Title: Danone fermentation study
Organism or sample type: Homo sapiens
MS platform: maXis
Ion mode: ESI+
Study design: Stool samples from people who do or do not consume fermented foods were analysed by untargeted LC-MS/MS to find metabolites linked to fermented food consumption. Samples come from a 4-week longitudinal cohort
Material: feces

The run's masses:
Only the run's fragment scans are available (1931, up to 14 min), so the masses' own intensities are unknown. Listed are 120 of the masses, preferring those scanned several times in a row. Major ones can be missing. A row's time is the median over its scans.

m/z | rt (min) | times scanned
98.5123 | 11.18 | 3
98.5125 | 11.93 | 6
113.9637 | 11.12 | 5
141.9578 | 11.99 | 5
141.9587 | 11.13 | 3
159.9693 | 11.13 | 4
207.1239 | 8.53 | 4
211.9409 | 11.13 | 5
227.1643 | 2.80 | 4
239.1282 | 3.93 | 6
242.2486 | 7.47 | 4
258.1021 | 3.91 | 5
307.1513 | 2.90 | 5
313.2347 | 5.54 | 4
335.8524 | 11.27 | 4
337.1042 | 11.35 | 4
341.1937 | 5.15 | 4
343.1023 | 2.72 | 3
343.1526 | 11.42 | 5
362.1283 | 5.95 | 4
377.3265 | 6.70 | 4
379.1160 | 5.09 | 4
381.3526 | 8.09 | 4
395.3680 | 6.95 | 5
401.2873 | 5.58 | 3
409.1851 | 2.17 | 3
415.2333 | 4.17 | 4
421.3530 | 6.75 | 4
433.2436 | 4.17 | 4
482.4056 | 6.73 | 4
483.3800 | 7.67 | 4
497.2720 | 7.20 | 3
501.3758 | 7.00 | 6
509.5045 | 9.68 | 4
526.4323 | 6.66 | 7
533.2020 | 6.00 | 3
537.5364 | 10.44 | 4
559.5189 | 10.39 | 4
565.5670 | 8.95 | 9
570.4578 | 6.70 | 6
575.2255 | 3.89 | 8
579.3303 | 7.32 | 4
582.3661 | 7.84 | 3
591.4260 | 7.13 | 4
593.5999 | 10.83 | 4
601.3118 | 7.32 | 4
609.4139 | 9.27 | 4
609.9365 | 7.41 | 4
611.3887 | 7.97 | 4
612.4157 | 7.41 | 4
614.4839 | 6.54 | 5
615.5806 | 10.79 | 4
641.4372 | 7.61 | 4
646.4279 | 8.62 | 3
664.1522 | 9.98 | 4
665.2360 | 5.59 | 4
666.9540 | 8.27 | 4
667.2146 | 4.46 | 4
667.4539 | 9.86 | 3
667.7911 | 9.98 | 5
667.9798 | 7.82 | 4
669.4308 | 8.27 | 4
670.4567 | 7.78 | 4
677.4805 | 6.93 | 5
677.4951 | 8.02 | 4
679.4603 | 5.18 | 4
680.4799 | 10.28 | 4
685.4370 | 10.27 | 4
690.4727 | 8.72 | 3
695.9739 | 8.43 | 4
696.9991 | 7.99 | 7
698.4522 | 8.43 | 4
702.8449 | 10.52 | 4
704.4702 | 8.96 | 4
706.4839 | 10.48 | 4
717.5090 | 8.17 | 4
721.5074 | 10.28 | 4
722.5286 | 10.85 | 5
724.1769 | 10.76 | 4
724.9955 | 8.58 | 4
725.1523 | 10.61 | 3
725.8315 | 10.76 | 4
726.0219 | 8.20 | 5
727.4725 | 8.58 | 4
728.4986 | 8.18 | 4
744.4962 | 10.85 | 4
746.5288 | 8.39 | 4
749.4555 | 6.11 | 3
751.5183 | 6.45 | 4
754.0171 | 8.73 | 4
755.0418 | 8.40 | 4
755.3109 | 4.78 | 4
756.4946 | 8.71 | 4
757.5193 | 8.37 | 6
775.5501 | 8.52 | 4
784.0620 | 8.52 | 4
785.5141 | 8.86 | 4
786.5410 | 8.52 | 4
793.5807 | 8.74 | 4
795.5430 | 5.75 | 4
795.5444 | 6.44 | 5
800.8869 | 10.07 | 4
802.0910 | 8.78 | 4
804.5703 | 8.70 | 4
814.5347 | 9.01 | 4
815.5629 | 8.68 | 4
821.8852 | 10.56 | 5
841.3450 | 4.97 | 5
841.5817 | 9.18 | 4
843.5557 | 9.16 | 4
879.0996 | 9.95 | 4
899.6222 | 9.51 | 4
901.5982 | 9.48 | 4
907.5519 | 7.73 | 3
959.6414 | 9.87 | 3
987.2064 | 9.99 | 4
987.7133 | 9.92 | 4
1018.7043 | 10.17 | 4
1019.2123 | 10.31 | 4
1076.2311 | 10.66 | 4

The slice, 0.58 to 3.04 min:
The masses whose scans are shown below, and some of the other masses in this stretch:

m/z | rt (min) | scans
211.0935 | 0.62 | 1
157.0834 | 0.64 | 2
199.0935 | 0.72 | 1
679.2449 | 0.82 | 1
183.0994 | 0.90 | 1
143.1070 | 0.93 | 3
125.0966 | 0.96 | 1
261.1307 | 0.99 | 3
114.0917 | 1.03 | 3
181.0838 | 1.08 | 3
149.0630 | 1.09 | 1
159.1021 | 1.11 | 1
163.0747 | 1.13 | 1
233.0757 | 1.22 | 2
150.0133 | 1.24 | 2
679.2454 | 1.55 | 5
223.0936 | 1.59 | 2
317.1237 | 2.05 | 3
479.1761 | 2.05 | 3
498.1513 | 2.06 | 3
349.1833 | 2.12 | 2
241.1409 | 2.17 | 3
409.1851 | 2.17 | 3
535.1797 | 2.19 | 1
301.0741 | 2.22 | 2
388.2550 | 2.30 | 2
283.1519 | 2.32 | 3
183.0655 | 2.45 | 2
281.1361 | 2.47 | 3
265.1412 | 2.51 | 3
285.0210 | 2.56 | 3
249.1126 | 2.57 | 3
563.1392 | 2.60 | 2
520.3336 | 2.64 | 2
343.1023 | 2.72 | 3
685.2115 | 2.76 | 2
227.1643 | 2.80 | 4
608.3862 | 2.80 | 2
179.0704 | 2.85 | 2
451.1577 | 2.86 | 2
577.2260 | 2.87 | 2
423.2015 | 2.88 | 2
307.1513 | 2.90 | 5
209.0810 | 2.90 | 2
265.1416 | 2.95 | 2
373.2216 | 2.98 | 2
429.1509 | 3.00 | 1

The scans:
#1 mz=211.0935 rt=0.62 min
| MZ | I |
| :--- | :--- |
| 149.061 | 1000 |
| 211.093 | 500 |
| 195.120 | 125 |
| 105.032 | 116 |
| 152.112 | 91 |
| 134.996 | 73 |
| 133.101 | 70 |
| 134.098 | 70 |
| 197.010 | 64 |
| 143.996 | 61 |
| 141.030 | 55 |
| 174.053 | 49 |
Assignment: Tentative composition C9H16NaO4+. A better scan would help confirm this.

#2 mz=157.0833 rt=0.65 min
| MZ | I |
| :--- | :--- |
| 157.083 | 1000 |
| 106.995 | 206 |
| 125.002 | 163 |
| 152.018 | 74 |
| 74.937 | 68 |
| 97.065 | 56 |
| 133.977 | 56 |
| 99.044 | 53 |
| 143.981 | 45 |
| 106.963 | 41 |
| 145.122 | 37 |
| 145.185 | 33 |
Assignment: Tentative composition C6H14NaO3+. This spectrum alone may not be enough to confirm it.

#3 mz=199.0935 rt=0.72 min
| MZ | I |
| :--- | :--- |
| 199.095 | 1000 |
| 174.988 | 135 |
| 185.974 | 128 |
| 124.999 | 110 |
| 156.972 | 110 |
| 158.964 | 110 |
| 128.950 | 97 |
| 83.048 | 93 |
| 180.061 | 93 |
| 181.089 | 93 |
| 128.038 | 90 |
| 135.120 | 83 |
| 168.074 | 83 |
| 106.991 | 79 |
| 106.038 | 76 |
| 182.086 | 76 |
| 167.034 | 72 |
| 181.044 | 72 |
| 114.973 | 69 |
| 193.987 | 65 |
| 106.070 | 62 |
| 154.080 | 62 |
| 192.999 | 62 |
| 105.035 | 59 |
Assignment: Tentative composition C8H16NaO4+. Another ion of the same compound would help confirm this.

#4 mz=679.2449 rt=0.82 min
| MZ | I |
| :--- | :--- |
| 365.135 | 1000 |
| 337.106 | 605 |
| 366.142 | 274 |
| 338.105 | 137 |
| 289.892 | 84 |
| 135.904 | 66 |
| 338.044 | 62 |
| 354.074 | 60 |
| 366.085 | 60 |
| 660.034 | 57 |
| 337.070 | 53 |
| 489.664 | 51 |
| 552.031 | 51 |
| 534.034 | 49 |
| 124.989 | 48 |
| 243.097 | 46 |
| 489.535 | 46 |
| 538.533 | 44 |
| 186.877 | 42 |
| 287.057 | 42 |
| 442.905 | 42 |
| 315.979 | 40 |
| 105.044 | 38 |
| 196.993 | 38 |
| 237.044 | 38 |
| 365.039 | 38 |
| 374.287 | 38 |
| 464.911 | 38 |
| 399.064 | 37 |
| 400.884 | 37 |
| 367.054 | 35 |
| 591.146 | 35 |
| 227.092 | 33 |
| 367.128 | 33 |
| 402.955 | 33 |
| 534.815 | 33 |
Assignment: No confident match or formula.

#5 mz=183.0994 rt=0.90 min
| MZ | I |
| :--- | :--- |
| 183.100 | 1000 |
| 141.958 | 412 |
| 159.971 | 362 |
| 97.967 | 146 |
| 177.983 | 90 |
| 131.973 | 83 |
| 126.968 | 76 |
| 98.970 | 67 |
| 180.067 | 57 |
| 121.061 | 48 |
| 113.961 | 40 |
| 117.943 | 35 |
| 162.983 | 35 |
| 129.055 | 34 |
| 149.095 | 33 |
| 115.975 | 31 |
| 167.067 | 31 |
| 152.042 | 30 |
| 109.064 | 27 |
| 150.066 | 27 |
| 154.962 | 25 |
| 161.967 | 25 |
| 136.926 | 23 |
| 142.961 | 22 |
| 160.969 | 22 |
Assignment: Reads as inorganic or metal-containing ion. Confidence 0.80.

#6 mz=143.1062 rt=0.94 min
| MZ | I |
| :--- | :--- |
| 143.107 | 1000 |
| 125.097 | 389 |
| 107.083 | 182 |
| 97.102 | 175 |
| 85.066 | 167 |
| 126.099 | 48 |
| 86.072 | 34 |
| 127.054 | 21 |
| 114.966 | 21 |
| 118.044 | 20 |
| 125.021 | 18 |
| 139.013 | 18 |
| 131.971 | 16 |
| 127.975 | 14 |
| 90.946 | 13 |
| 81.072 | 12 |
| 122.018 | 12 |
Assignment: Ion C8H15O2+, likely [M+H]+ of C8H14O2; structure open. A better scan would help confirm this. Confidence 0.92.
Annotated peaks: 85.066: C5H9O+ (C3H6O lost) | 97.102: C7H13+ (CH2O2 lost) | 125.097: C8H13O+ (H2O lost) | 143.107: C8H15O2+ precursor
Possible structures for C8H14O2 [M+H]+ (probability): gamma-Octanolactone, CCCCC1CCC(=O)O1, p=9% | 3,6-Octanedione, CCC(=O)CCC(=O)CC, p=4% | 6-methylheptane-2,5-dione, CC(=O)CCC(=O)C(C)C, p=3% | 3-methylheptane-2,6-dione, CC(=O)CCC(C)C(C)=O, p=3% | 2,5-Octanedione, CCCC(=O)CCC(C)=O, p=3% | other, p=78%

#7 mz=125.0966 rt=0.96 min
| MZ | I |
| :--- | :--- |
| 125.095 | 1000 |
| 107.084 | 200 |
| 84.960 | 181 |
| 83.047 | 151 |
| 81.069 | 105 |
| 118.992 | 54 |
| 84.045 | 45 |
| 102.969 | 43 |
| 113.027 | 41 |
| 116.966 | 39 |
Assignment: Composition C8H13O+; not identified further. A better scan would help confirm this.

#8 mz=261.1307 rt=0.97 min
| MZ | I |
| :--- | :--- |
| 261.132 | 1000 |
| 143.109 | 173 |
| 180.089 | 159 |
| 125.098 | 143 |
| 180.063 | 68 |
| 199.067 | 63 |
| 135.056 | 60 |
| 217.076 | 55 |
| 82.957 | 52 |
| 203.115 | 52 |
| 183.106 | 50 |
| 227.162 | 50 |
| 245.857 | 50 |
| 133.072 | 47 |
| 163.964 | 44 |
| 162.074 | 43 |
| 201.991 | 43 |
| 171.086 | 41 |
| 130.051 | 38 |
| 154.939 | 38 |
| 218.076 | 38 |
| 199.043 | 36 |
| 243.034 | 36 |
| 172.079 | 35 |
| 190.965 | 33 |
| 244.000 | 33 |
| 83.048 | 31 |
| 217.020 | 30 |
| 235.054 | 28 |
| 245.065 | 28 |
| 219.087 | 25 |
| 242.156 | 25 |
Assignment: Tentative composition C10H22NaO6+. Another ion of the same compound would help confirm this.

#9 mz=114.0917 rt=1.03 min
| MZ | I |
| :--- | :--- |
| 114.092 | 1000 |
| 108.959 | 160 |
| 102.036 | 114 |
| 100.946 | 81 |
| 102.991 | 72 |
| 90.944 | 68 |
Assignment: Tentative composition C6H12NO+.

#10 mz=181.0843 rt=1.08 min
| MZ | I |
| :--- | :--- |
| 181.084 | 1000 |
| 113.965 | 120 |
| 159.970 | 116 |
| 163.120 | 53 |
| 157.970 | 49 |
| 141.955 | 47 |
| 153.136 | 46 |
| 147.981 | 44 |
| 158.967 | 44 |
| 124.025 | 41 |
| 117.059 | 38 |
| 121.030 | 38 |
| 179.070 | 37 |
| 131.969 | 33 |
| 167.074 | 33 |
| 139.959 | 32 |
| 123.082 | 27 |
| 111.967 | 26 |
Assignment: Reads as inorganic or metal-containing ion. A better scan would help confirm this. Confidence 0.74.

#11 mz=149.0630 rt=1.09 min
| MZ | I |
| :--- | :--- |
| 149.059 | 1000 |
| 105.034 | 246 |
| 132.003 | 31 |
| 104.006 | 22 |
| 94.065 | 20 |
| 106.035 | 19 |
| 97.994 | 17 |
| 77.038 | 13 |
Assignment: No annotation.

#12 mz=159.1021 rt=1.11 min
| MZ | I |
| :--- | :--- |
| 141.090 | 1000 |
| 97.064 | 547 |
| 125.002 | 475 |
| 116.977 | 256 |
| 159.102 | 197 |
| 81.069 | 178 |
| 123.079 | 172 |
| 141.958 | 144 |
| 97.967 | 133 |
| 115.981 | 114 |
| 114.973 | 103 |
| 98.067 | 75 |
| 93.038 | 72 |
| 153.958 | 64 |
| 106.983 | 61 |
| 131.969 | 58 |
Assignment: Tentative composition C8H15O3+. Confidence 0.53.
Annotated peaks: 81.069: C6H9+ (C2H6O3 lost) | 97.064: C6H9O+ (C2H6O2 lost) | 141.090: C8H13O2+ (H2O lost) | 159.102: C8H15O3+ precursor

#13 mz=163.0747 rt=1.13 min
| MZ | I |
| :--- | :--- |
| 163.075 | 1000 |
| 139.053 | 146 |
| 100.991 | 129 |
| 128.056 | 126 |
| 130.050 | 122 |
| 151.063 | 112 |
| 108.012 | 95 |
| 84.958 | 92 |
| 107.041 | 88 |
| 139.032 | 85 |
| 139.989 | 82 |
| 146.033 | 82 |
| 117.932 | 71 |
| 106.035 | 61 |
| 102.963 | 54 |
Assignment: Tentative composition C10H11O2+. A better scan would help confirm this.

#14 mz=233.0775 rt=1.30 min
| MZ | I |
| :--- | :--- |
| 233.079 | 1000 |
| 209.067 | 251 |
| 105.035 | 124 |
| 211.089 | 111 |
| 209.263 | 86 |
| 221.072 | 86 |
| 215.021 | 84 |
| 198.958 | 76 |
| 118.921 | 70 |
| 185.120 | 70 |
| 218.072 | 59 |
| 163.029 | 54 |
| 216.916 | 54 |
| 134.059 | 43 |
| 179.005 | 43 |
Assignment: Tentative composition C11H14NaO4+. A better scan would help confirm this.

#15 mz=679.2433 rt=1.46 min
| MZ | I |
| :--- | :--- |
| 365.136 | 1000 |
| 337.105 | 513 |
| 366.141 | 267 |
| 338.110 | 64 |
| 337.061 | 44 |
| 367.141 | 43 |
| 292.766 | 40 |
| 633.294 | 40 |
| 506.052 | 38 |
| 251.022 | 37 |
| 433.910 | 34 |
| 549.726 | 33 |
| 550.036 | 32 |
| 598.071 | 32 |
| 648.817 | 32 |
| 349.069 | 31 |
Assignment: Ion C35H35N8O5S+, likely [M+H]+ of C35H34N8O5S; structure open. A better scan would help confirm this. Confidence 0.74.
Possible structures for C35H34N8O5S [M+H]+ (probability): [C-]#[N+]C(=Cc1cc2c(s1)-c1ccc(N(C)CCOC(=O)NCc3ccc(COc4nc(N)nc5nc[nH]c45)cc3)cc1C2(C)C)C(=O)OC, p=22% | COC(=O)C(C#N)=Cc1cc2c(s1)-c1ccc(N(C)CCOC(=O)NCc3ccc(COc4nc(N)nc5nc[nH]c45)cc3)cc1C2(C)C, p=8% | other, p=70%

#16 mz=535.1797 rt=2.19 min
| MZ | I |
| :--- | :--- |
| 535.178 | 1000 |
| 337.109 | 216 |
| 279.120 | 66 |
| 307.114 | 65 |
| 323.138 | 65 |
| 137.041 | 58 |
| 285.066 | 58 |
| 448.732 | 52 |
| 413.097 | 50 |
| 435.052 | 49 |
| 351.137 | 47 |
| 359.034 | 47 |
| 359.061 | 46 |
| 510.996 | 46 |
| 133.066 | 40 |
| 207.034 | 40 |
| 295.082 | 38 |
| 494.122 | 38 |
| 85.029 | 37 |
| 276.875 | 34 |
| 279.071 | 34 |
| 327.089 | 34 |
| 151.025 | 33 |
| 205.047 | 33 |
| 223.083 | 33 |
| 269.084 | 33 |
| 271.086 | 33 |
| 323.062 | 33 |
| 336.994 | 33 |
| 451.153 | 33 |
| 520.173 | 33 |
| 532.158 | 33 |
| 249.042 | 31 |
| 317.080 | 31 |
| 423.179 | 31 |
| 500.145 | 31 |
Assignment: Small ions: 85.029 C4H5O2+.

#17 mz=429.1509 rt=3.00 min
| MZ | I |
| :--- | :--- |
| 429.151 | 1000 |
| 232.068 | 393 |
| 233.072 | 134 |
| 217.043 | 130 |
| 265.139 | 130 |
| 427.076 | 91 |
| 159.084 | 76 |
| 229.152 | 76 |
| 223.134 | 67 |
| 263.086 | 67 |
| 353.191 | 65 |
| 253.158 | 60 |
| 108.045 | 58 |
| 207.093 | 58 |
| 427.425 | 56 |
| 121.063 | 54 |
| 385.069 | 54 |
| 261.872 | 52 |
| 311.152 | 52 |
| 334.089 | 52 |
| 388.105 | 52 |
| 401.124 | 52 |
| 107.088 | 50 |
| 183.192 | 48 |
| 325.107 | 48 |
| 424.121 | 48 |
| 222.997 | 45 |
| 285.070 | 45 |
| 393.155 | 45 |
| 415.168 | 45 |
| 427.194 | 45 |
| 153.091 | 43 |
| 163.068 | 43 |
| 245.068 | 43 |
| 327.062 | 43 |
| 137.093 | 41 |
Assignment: Tentative composition C21H26NaO8+. A better scan would help confirm this.

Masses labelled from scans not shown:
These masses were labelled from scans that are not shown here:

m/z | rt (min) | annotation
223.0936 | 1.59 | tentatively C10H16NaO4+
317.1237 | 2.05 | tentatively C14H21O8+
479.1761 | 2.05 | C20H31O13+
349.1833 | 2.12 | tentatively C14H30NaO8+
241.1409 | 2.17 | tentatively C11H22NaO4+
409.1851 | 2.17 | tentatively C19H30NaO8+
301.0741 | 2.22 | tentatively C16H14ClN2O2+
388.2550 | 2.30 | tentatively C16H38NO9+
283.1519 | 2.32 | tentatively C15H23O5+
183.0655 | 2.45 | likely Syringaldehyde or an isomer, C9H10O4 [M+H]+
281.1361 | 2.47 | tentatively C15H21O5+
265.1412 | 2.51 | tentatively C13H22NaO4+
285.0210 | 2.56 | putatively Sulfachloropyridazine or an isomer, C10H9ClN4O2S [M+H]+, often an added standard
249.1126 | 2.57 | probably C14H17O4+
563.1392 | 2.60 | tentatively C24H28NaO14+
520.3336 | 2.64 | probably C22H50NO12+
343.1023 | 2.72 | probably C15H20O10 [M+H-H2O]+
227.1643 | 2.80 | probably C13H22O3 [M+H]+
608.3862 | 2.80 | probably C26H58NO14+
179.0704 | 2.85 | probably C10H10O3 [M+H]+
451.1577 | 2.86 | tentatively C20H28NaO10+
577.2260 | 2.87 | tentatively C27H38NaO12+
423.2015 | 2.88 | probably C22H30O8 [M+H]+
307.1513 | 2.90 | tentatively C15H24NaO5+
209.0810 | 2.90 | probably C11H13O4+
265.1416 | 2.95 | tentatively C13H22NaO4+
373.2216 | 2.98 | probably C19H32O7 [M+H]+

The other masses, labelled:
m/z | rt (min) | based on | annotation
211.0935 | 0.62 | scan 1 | tentatively C9H16NaO4+
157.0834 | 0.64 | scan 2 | tentatively C6H14NaO3+
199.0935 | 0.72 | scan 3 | tentatively C8H16NaO4+
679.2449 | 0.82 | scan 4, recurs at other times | unlabelled (perhaps background, or a peak's tail)
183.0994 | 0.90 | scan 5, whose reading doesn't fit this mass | unlabelled
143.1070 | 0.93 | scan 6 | probably C8H14O2 [M+H]+
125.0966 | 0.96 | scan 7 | probably C8H13O+
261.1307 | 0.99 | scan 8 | tentatively C10H22NaO6+
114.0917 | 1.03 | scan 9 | tentatively C6H12NO+
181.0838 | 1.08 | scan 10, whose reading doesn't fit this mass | unlabelled
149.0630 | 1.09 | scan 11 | unlabelled
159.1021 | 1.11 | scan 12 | tentatively C8H15O3+
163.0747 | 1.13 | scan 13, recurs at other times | tentatively C10H11O2+ (perhaps background, or a peak's tail)
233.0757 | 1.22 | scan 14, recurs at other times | tentatively C11H14NaO4+ (perhaps background, or a peak's tail)
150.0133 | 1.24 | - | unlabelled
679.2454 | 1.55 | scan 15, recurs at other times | probably C35H34N8O5S [M+H]+ (perhaps background, or a peak's tail)
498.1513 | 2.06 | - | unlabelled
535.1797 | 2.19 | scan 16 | unlabelled
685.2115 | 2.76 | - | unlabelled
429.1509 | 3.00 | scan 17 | tentatively C21H26NaO8+